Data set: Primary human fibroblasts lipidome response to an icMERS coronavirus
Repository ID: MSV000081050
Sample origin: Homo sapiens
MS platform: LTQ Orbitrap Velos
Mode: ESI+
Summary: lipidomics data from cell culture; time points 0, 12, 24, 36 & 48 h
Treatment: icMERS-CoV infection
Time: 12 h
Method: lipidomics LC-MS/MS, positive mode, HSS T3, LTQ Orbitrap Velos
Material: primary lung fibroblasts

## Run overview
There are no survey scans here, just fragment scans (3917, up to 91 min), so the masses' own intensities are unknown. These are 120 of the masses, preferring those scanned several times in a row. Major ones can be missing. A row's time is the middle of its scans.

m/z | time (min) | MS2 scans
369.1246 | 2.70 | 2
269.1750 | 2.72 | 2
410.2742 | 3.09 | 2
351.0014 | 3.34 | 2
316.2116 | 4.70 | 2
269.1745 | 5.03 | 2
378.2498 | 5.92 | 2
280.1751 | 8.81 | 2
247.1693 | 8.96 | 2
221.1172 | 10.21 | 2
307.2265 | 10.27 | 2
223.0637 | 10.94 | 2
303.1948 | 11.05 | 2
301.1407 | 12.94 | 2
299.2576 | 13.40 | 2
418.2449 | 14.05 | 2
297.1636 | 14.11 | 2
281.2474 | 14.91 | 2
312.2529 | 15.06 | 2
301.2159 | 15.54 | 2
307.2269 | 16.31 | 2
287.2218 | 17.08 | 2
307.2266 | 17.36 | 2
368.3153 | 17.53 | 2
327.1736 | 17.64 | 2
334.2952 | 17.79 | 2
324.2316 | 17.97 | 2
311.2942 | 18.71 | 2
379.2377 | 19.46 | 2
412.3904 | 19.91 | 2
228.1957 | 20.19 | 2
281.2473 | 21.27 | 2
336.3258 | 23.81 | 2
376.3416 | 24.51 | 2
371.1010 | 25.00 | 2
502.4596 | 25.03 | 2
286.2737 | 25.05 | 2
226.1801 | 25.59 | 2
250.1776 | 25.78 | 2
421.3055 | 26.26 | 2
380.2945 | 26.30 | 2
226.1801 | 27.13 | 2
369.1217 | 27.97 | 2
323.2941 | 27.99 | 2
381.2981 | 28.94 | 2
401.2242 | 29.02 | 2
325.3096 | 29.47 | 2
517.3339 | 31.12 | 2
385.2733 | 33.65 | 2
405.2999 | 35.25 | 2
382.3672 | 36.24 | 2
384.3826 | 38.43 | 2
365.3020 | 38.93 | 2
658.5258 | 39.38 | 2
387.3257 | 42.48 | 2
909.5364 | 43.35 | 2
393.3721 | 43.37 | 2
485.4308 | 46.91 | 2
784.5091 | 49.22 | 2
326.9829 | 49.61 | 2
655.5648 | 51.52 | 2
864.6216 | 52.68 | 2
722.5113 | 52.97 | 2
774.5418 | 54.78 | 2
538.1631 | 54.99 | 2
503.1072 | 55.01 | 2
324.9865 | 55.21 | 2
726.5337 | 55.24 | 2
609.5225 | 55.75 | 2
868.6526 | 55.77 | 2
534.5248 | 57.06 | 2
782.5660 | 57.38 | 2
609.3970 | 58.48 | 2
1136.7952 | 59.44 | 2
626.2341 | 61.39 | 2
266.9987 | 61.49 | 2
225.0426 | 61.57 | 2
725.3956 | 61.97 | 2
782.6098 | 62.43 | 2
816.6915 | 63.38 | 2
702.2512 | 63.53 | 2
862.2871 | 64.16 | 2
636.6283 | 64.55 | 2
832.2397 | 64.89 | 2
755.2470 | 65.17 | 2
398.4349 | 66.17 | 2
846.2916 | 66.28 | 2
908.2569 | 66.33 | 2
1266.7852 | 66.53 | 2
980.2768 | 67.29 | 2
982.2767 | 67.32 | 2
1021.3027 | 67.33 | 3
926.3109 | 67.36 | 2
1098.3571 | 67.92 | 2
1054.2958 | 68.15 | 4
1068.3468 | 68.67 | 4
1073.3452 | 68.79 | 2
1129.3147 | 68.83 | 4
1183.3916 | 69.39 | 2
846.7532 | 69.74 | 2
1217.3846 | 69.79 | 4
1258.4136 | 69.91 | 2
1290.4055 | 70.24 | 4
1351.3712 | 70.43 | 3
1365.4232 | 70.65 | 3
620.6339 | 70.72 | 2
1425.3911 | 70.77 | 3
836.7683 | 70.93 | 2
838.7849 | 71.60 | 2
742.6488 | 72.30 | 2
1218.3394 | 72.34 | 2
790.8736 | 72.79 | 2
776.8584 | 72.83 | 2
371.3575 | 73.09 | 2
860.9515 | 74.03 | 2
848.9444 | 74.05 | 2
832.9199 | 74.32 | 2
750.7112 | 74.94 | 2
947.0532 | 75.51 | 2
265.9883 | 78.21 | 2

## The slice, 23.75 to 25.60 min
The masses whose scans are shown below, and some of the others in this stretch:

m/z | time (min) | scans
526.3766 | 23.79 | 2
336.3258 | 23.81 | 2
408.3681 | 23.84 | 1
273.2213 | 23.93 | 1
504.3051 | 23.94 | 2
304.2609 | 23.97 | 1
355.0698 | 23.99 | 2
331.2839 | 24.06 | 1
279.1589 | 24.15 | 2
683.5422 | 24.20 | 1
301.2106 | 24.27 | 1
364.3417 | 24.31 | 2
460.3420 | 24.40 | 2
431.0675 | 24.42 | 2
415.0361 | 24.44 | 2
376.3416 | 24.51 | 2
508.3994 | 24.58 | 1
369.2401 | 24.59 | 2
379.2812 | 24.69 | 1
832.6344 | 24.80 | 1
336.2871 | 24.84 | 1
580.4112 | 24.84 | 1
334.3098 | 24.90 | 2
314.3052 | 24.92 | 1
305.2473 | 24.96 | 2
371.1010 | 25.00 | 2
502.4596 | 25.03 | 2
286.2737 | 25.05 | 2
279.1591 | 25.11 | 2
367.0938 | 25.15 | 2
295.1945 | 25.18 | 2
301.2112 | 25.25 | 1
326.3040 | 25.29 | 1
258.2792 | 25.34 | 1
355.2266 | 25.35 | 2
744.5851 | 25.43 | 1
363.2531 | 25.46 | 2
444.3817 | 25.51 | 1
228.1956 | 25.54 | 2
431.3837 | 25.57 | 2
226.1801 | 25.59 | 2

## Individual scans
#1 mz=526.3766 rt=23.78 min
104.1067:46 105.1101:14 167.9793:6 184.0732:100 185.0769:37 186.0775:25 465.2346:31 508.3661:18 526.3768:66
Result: Composition C26H55NO7P+; not identified further. The selected precursor is its M+2 isotope peak. Confidence 0.93.

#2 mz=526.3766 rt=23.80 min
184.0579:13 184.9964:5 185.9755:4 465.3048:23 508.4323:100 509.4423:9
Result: Tentative composition C26H55NO7P+. The selected precursor is its M+2 isotope peak.

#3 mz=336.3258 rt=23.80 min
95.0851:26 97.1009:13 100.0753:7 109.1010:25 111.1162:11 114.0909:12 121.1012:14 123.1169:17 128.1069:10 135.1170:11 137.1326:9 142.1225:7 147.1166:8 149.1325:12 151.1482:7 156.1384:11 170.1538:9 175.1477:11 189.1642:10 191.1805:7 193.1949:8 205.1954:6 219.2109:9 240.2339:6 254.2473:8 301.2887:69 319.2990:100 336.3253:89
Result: Composition C22H42NO+; not identified further. Confidence 0.99.
Peak assignments: 336.3253 = C22H42NO+ (precursor); 319.2990 = C22H39O+ (loss of NH3); 301.2887 = C22H37+ (loss of H2O + NH3); 254.2473 = C16H32NO+ (loss of C6H10); 219.2109 = C16H27+ (loss of C6H15NO); 205.1954 = C15H25+ (loss of C7H17NO); 193.1949 = C14H25+ (loss of C8H17NO); 175.1477 = C13H19+; 170.1538 = C10H20NO+ (loss of C12H22); 156.1384 = C9H18NO+ (loss of C13H24); 151.1482 = C11H19+ (loss of C11H23NO); 149.1325 = C11H17+ (loss of C11H25NO); 147.1166 = C11H15+; 142.1225 = C8H16NO+ (loss of C14H26); 137.1326 = C10H17+ (loss of C12H25NO); 135.1170 = C10H15+; 128.1069 = C7H14NO+; 123.1169 = C9H15+; 121.1012 = C9H13+; 114.0909 = C6H12NO+; 111.1162 = C8H15+; 109.1010 = C8H13+; 100.0753 = C5H10NO+; 97.1009 = C7H13+; 95.0851 = C7H11+

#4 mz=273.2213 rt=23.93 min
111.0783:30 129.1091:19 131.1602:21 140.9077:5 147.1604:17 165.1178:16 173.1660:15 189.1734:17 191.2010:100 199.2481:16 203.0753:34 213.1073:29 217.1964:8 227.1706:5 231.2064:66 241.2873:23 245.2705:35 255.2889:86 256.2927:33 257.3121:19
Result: Tentative composition C19H29O+. Possibly formed in the source. Some main peaks are unassigned, so the spectrum may be mixed.

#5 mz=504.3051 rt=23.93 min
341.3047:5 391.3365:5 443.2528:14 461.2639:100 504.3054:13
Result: C23H48NO7P, seen as [M+Na]+: LPE 18:0.
Peak assignments: 504.3054 = C23H48NNaO7P+ (precursor); 461.2639 = C21H43NaO7P+ (loss of C2H5N); 443.2528 = C21H41NaO6P+ (loss of C2H7NO); 341.3047 = C21H41O3+ (loss of C2H7NNaO4P)

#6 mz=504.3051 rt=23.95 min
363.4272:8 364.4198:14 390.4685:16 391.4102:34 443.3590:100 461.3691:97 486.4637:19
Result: Composition C23H48NNaO7P+; not identified further. A better scan would help confirm this. Some main peaks are unassigned, so the spectrum may be mixed.

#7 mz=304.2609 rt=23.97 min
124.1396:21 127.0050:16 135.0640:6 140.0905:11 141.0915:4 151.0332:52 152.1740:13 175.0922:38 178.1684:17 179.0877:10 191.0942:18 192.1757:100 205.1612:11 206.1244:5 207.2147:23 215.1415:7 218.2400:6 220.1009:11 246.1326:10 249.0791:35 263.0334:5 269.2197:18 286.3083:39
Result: Composition C18H35NNaO+; not identified further. This ion alone may not settle the call. Some main peaks are unassigned, so the spectrum may be mixed.

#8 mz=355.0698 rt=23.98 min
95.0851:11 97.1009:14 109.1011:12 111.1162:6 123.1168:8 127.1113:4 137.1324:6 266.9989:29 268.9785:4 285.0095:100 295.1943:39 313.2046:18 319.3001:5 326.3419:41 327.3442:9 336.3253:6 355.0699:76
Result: Likely siloxane background ion. Confidence 0.95.

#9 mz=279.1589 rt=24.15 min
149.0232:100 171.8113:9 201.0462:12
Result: Likely formula C16H22O4 ([M+H]+, ion C16H23O4+). Confidence 0.77. Likely class: Benzene and substituted derivatives.
Peak assignments: 149.0232 = C8H5O3+ (loss of C8H18O)
Possible structures for C16H22O4 [M+H]+ (probability): 27% Dibutyl phthalate, CCCCOC(=O)c1ccccc1C(=O)OCCCC; 8% Diisobutyl phthalate, CC(C)COC(=O)c1ccccc1C(=O)OCC(C)C; 7% Octyl hydrogen phthalate, CCCCCCCCOC(=O)c1ccccc1C(=O)O; 58% none of these

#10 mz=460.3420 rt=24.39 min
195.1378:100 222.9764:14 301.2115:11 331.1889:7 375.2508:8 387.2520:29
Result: Tentative composition C28H46NO4+. A better scan would help confirm this. Confidence 0.85.
Peak assignments: 387.2520 = C24H35O4+ (loss of C4H11N); 331.1889 = C20H27O4+ (loss of C8H19N); 195.1378 = C12H19O2+
Possible structures for C28H42O4 [M+NH4]+ (probability): 15% CC(C)(C)c1cc(OOc2cc(C(C)(C)C)c(O)c(C(C)(C)C)c2)cc(C(C)(C)C)c1O; 85% none of these

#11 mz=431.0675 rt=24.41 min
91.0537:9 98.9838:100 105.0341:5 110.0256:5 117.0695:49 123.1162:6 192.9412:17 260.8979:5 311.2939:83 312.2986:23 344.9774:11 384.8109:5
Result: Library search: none. No formula scored well. By mass alone: 123.1162 C9H15+, 117.0695 C9H9+, 91.0537 C7H7+.

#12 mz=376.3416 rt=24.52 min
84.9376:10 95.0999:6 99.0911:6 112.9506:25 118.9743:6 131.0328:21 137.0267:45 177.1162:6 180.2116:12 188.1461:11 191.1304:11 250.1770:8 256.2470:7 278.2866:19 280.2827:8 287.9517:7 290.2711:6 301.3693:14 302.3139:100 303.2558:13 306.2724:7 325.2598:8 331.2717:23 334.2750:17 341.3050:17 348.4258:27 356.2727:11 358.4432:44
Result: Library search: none. No formula scored well. Precursor loses H2O + NH3 to 341.3050. By mass alone: 99.0911 C5H11N2+.

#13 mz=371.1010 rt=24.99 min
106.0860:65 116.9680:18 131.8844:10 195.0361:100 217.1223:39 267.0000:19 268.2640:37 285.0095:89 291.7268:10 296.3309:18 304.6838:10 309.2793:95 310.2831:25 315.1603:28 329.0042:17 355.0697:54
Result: Likely siloxane background ion. A better scan would help confirm this. Confidence 0.93.

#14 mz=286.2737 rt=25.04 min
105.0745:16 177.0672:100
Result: Tentative composition C17H36NO2+. A better scan would help confirm this.

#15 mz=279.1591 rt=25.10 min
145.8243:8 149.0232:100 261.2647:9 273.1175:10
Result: Likely formula C16H22O4 ([M+H]+, ion C16H23O4+). Confidence 0.77.
Peak assignments: 149.0232 = C8H5O3+ (loss of C8H18O)
Possible structures for C16H22O4 [M+H]+ (probability): 27% Dibutyl phthalate, CCCCOC(=O)c1ccccc1C(=O)OCCCC; 6% Diisobutyl phthalate, CC(C)COC(=O)c1ccccc1C(=O)OCC(C)C; 6% Octyl hydrogen phthalate, CCCCCCCCOC(=O)c1ccccc1C(=O)O; 61% none of these

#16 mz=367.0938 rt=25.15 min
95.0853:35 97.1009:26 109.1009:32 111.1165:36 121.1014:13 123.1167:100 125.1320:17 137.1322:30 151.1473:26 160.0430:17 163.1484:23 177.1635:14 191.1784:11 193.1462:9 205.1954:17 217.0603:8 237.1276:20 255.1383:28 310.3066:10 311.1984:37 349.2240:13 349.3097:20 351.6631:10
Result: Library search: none. No formula scored well. By mass alone: 163.1484 C12H19+, 151.1473 C11H19+, 137.1322 C10H17+, 125.1320 C9H17+, 123.1167 C9H15+, 121.1014 C9H13+, 111.1165 C8H15+, 109.1009 C8H13+, 97.1009 C7H13+, 95.0853 C7H11+.

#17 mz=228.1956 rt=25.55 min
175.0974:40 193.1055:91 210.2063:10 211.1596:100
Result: Composition C13H26NO2+; not identified further. A better scan would help confirm this. Some main peaks are unassigned, so the spectrum may be mixed.

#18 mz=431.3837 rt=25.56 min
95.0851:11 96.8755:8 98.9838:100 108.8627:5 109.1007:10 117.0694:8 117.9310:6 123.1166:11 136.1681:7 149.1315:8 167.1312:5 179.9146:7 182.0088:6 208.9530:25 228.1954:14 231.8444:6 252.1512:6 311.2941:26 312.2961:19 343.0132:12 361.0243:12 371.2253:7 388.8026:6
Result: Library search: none. No formula scored well. By mass alone: 123.1166 C9H15+, 117.0694 C9H9+, 109.1007 C8H13+, 95.0851 C7H11+.

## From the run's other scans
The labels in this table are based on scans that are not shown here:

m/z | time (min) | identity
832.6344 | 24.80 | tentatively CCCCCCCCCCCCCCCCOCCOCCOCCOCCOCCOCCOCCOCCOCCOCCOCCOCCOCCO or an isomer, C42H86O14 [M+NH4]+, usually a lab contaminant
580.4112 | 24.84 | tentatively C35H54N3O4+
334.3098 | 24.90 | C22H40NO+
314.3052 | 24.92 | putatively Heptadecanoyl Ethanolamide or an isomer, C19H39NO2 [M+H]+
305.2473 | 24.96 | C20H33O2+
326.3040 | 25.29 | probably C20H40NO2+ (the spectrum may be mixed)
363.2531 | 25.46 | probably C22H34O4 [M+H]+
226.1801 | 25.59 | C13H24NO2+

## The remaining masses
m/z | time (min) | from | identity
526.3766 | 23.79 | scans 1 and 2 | perhaps an isotope peak of C26H55NO7P+
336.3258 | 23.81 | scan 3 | C22H42NO+
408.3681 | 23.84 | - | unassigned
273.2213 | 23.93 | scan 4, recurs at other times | tentatively C19H29O+ (the spectrum may be mixed) (perhaps background, or a peak's tail)
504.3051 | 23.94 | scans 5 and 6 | putatively LPE 18:0, C23H48NO7P [M+Na]+
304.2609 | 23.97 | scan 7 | probably C18H35NNaO+ (the spectrum may be mixed)
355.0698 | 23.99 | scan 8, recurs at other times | probably a siloxane background ion (perhaps background, or a peak's tail)
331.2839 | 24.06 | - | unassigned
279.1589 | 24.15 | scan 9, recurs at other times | probably C16H22O4 [M+H]+ (perhaps background, or a peak's tail)
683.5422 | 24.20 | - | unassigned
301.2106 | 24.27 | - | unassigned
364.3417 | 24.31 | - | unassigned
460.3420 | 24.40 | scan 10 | tentatively C28H46NO4+
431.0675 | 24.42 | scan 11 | unassigned
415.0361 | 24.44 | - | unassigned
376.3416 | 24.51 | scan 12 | unassigned
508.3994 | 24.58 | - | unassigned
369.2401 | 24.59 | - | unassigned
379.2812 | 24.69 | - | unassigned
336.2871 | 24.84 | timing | probably [M+Na]+ of the molecule that gives 314.3052 (putatively Heptadecanoyl Ethanolamide or an isomer)
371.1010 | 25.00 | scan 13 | probably a siloxane background ion
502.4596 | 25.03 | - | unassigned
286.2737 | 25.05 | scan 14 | tentatively C17H36NO2+
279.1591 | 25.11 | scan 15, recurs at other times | probably C16H22O4 [M+H]+ (perhaps background, or a peak's tail)
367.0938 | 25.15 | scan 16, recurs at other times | unassigned (perhaps background, or a peak's tail)
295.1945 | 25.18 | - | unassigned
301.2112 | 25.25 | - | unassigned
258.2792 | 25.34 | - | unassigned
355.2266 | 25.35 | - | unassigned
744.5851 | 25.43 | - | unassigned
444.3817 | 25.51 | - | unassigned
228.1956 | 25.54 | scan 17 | probably C13H26NO2+ (the spectrum may be mixed)
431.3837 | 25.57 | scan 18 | unassigned

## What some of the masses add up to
- At 24.92 min, 2 masses probably come from one molecule, putatively Heptadecanoyl Ethanolamide or an isomer (C19H39NO2): 314.3052 [M+H]+ and 336.2871 [M+Na]+.